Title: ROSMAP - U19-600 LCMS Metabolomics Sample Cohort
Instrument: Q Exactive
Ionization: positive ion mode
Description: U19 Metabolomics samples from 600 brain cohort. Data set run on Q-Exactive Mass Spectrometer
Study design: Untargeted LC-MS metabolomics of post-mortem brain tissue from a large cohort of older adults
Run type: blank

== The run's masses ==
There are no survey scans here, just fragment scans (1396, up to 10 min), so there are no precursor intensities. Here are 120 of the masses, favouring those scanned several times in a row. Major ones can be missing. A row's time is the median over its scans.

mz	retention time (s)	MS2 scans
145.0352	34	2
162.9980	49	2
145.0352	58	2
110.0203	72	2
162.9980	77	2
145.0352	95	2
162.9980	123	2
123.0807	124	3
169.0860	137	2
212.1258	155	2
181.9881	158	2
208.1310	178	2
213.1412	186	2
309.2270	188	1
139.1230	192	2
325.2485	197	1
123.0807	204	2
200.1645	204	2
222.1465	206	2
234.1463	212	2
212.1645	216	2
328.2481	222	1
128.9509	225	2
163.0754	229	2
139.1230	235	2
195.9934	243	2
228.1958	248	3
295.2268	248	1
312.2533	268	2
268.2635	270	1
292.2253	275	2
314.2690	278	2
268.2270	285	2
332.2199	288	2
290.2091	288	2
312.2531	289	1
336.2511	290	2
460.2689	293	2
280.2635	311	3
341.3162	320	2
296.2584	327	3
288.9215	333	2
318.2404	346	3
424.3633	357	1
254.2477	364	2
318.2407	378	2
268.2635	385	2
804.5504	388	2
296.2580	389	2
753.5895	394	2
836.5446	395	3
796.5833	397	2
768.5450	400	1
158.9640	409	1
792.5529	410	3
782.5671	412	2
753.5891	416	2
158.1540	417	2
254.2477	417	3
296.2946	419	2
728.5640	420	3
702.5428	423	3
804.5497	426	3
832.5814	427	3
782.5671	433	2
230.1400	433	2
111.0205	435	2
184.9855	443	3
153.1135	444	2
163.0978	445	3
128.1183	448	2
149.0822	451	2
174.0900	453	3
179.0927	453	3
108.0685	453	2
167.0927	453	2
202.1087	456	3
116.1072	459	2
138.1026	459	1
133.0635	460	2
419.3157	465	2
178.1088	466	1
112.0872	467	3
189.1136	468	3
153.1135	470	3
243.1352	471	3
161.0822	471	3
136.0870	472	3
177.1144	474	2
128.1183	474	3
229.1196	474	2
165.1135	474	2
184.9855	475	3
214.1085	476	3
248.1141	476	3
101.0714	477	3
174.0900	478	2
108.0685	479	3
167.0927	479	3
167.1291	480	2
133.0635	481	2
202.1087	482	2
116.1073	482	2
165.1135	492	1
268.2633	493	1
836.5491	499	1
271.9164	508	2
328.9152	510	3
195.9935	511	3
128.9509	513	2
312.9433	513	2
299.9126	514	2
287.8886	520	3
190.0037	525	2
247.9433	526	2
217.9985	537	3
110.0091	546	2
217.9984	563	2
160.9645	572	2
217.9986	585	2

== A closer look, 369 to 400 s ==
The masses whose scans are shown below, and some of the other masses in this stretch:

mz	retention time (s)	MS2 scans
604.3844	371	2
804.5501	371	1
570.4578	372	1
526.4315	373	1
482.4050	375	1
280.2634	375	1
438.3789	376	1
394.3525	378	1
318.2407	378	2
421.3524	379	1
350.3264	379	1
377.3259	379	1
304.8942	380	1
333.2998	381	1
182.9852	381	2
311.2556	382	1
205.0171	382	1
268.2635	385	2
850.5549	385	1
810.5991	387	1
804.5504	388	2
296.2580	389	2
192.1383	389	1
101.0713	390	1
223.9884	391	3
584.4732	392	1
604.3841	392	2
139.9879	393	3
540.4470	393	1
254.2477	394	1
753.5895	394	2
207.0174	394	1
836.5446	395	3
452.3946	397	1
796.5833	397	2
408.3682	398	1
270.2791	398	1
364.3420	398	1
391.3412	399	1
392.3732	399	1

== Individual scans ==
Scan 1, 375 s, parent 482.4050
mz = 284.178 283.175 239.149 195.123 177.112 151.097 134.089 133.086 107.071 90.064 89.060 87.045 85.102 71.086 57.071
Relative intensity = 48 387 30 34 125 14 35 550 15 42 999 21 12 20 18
Likely formula C25H52O7 ([M+NH4]+, ion C25H56NO7+). Estimated probability 0.88. Class: Organooxygen compounds.
Fragment ions: 283.175 C12H27O7+
Candidates for C25H52O7 [M+NH4]+, with the chance of each: CCCCCCCCCCCCCOCCOCCOCCOCCOCCOCCO, p=27%; CCCCCCCCCCCC(C)OCCOCCOCCOCCOCCOCCO (in silico), p=8%; other, p=65%

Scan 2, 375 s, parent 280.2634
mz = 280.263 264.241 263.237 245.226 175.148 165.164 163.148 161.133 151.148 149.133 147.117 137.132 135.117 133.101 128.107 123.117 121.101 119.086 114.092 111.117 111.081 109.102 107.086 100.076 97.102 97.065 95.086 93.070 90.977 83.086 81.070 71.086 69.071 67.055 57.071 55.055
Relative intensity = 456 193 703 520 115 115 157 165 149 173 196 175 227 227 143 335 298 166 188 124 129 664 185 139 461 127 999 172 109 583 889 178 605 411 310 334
Tentatively the lipid FA 18:2 amide (C18H33NO, [M+H]+). Estimated probability 0.66.
Fragment ions: 55.055 C4H7+; 57.071 C4H9+; 67.055 C5H7+; 69.071 C5H9+; 71.086 C5H11+; 81.070 C6H9+; 83.086 C6H11+; 93.070 C7H9+; 95.086 C7H11+; 97.065 C6H9O+; 97.102 C7H13+; 100.076 C5H10NO+; 107.086 C8H11+; 109.102 C8H13+; 111.081 C7H11O+; 111.117 C8H15+; 114.092 C6H12NO+; 119.086 C9H11+; 121.101 C9H13+; 123.117 C9H15+; 128.107 C7H14NO+; 133.101 C10H13+; 135.117 C10H15+; 137.132 C10H17+; 147.117 C11H15+; 149.133 C11H17+; 151.148 C11H19+; 163.148 C12H19+; 165.164 C12H21+; 245.226 C18H29+ (loss of H2O + NH3); 263.237 C18H31O+ (loss of NH3); 280.263 C18H34NO+ precursor

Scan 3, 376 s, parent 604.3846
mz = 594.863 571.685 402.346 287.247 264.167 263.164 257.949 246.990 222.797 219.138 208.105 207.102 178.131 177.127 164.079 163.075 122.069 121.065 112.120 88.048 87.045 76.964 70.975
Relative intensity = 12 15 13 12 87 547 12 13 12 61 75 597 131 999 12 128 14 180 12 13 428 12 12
[M+NH4]+ of C34H50O8, probably Cc1cc(CCC(=O)OCCOCCOCCOC(=O)CCc2cc(C)c(O)c(C(C)(C)C)c2)cc(C(C)(C)C)c1O. Estimated probability 0.85. Class: Benzene and substituted derivatives.
Fragment ions: 87.045 C4H7O2+; 121.065 C8H9O+; 163.075 C10H11O2+; 177.127 C12H17O+ (piece *Cc1cc(C)c(O)c(C(C)(C)C)c1); 207.102 C12H15O3+; 219.138 C14H19O2+ (piece *C(=O)CCc1cc(C)c(O)c(C(C)(C)C)c1); 263.164 C16H23O3+ (piece *CCOC(=O)CCc1cc(C)c(O)c(C(C)(C)C)c1)
Candidates for C34H50O8 [M+NH4]+, with the chance of each: Cc1cc(CCC(=O)OCCOCCOCCOC(=O)CCc2cc(C)c(O)c(C(C)(C)C)c2)cc(C(C)(C)C)c1O, p=85%; other, p=15%

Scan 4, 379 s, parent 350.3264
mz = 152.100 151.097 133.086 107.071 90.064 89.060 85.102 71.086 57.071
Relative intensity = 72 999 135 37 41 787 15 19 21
Tentatively 2-[2-(2-tridecoxyethoxy)ethoxy]ethanol, CCCCCCCCCCCCCOCCOCCOCCO or a related isomer (C19H40O4, [M+NH4]+). Estimated probability 0.50.
Fragment ions: 151.097 C6H15O4+

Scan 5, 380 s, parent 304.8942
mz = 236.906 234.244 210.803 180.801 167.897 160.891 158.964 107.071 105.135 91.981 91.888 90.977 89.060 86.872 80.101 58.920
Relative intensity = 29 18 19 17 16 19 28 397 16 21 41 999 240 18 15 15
Likely inorganic or metal-containing ion. A better scan would help confirm this. Estimated probability 0.78.

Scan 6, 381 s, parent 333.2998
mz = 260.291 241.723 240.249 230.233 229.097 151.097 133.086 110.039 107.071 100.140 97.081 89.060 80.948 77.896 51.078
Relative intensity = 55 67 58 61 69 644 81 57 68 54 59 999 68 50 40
Comes out with scan 4, and the two masses fit one molecule, C19H40O4, as [M+NH4]+ there and [M+H]+ here. Tentatively 2-[2-(2-tridecoxyethoxy)ethoxy]ethanol, CCCCCCCCCCCCCOCCOCCOCCO or a related isomer (C19H40O4, [M+H]+). Estimated probability 0.68.
Fragment ions: 107.071 C4H11O3+; 151.097 C6H15O4+

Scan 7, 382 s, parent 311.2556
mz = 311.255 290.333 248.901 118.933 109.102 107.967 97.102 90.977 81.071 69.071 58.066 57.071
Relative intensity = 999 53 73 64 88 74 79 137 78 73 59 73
Composition C17H36NaO3+; not identified further. Another ion of the same compound would help confirm this.

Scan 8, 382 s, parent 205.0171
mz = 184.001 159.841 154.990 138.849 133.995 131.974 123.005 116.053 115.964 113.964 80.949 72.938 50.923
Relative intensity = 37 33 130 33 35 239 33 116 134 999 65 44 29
Likely inorganic or metal-containing ion. Estimated probability 0.80.

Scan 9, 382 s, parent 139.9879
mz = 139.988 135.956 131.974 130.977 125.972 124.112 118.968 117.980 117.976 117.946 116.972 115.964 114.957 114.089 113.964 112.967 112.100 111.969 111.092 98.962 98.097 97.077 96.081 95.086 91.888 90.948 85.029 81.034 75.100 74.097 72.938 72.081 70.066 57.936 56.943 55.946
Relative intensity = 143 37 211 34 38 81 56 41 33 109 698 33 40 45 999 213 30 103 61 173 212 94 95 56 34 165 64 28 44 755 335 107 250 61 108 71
Likely inorganic or metal-containing ion. A better scan would help confirm this. Estimated probability 0.78.

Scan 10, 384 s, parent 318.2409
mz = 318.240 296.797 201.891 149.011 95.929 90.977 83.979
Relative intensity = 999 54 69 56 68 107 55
Composition C18H33NNaO2+; not identified further. Another ion of the same compound would help confirm this.

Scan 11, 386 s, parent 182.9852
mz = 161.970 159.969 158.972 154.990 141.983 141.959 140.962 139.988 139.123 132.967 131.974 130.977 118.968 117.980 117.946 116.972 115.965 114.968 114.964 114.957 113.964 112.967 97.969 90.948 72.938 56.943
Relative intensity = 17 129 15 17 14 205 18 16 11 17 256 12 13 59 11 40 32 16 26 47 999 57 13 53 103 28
Likely inorganic or metal-containing ion. Estimated probability 0.80.

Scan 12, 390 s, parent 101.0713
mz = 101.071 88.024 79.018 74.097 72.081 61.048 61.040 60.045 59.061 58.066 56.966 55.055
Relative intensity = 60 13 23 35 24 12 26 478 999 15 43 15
Ion formula probably C4H9N2O+. Estimated probability 0.88.
Fragment ions: 59.061 C2H7N2+ (loss of C2H2O); 60.045 C2H6NO+ (loss of C2H3N); 101.071 C4H9N2O+ precursor

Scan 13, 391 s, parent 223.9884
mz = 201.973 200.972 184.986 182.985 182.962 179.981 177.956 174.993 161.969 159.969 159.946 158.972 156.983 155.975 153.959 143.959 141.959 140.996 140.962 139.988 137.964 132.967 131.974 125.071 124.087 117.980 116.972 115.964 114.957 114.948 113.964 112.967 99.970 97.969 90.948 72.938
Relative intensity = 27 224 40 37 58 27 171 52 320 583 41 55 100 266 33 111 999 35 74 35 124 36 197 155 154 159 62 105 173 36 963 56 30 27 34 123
Likely inorganic or metal-containing ion. Estimated probability 0.80.

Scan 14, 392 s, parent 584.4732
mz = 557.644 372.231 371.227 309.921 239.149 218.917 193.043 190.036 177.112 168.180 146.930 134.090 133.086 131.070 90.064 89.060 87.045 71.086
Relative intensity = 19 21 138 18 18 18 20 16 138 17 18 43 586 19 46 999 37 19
Tentatively CCCCCCCCCCCCCCOCCOCCOCCOCCOCCOCCOCCOCCO or a related isomer (C30H62O9, [M+NH4]+). Estimated probability 0.60. Class: Organooxygen compounds.
Fragment ions: 89.060 C4H9O2+; 133.086 C6H13O3+; 177.112 C8H17O4+

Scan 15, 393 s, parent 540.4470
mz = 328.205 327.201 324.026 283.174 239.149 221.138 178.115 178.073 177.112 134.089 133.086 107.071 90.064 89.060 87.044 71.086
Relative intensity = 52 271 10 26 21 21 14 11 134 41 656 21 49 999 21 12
Tentatively CCCCCCCCCCCCCCOCCOCCOCCOCCOCCOCCOCCO or a related isomer (C28H58O8, [M+NH4]+). Estimated probability 0.60. Class: Organooxygen compounds.
Fragment ions: 327.201 C14H31O8+

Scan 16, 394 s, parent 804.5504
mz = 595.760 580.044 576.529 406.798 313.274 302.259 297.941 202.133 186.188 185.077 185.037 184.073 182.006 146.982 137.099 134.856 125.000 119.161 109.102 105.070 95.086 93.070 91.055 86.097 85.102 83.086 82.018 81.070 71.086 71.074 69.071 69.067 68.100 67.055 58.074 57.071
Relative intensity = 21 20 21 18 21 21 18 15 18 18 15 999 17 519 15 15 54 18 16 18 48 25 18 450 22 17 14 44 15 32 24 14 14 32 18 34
Ion formula probably C44H80NNaO8P+. Estimated probability 0.88. Class: Glycerophospholipids.
Fragment ions: 81.070 C6H9+; 86.097 C5H12N+; 95.086 C7H11+; 146.982 C2H5NaO4P+

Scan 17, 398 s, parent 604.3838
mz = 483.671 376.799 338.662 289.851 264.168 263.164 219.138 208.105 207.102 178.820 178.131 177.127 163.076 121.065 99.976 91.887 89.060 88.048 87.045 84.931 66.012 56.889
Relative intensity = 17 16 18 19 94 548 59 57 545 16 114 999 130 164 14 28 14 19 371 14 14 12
[M+NH4]+ of C34H50O8, probably Cc1cc(CCC(=O)OCCOCCOCCOC(=O)CCc2cc(C)c(O)c(C(C)(C)C)c2)cc(C(C)(C)C)c1O. Estimated probability 0.85. Class: Benzene and substituted derivatives.
Fragment ions: 87.045 C4H7O2+; 121.065 C8H9O+; 163.076 C10H11O2+; 177.127 C12H17O+ (piece *Cc1cc(C)c(O)c(C(C)(C)C)c1); 207.102 C12H15O3+; 219.138 C14H19O2+ (piece *C(=O)CCc1cc(C)c(O)c(C(C)(C)C)c1); 263.164 C16H23O3+ (piece *CCOC(=O)CCc1cc(C)c(O)c(C(C)(C)C)c1)
Candidates for C34H50O8 [M+NH4]+, with the chance of each: Cc1cc(CCC(=O)OCCOCCOCCOC(=O)CCc2cc(C)c(O)c(C(C)(C)C)c2)cc(C(C)(C)C)c1O, p=85%; other, p=15%

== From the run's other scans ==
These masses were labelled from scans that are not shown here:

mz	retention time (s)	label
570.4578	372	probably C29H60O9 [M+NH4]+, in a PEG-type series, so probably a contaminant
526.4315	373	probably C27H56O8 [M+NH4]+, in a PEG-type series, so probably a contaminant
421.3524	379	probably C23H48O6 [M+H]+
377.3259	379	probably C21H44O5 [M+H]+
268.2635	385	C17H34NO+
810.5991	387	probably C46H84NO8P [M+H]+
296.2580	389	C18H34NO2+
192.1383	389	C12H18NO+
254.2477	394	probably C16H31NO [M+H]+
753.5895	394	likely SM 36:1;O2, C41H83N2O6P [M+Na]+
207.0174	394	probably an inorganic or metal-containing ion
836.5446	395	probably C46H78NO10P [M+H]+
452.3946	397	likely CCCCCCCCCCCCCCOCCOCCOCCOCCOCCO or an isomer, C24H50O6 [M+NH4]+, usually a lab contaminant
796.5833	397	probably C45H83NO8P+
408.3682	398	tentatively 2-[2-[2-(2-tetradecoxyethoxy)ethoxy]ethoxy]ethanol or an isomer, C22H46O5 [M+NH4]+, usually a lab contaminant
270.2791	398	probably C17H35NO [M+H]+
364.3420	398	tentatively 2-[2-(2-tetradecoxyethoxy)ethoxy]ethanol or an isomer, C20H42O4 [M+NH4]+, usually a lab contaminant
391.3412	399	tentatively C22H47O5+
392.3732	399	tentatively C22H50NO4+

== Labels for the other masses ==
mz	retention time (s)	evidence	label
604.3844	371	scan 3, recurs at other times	likely Cc1cc(CCC(=O)OCCOCCOCCOC(=O)CCc2cc(C)c(O)c(C(C)(C)C)c2)cc(C(C)(C)C)c1O, C34H50O8 [M+NH4]+, usually a lab contaminant (perhaps background, or a peak's tail)
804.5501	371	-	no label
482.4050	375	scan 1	probably C25H52O7 [M+NH4]+, in a PEG-type series, so probably a contaminant
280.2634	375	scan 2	tentatively FA 18:2 amide, C18H33NO [M+H]+
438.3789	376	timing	probably [M+NH4]+ of the molecule that gives 421.3524 (C23H48O6)
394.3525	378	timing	probably [M+NH4]+ of the molecule that gives 377.3259 (C21H44O5)
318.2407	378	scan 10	probably C18H33NNaO2+
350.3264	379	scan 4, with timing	probably [M+NH4]+ of the molecule that gives 333.2998 (tentatively 2-[2-(2-tridecoxyethoxy)ethoxy]ethanol or an isomer), usually a lab contaminant
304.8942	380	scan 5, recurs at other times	probably an inorganic or metal-containing ion (perhaps background, or a peak's tail)
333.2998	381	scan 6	tentatively 2-[2-(2-tridecoxyethoxy)ethoxy]ethanol or an isomer, C19H40O4 [M+H]+, usually a lab contaminant
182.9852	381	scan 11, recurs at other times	probably an inorganic or metal-containing ion (perhaps background, or a peak's tail)
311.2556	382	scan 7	probably C17H36NaO3+
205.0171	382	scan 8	probably an inorganic or metal-containing ion
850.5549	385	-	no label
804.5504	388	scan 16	tentatively C44H80NNaO8P+
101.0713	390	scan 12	tentatively C4H9N2O+
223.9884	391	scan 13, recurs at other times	probably an inorganic or metal-containing ion (perhaps background, or a peak's tail)
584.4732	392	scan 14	tentatively CCCCCCCCCCCCCCOCCOCCOCCOCCOCCOCCOCCOCCO or an isomer, C30H62O9 [M+NH4]+, usually a lab contaminant
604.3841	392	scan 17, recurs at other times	likely Cc1cc(CCC(=O)OCCOCCOCCOC(=O)CCc2cc(C)c(O)c(C(C)(C)C)c2)cc(C(C)(C)C)c1O, C34H50O8 [M+NH4]+, usually a lab contaminant (perhaps background, or a peak's tail)
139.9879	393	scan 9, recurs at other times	probably an inorganic or metal-containing ion (perhaps background, or a peak's tail)
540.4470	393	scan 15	tentatively CCCCCCCCCCCCCCOCCOCCOCCOCCOCCOCCOCCO or an isomer, C28H58O8 [M+NH4]+, usually a lab contaminant

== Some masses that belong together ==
- At 379 s, 2 masses probably come from one molecule, C23H48O6: 421.3524 [M+H]+ and 438.3789 [M+NH4]+.
- At 379 s, 2 masses probably come from one molecule, C21H44O5: 377.3259 [M+H]+ and 394.3525 [M+NH4]+.
- At 381 s, 2 masses probably come from one molecule, tentatively 2-[2-(2-tridecoxyethoxy)ethoxy]ethanol or an isomer (C19H40O4), usually a lab contaminant: 333.2998 [M+H]+ and 350.3264 [M+NH4]+.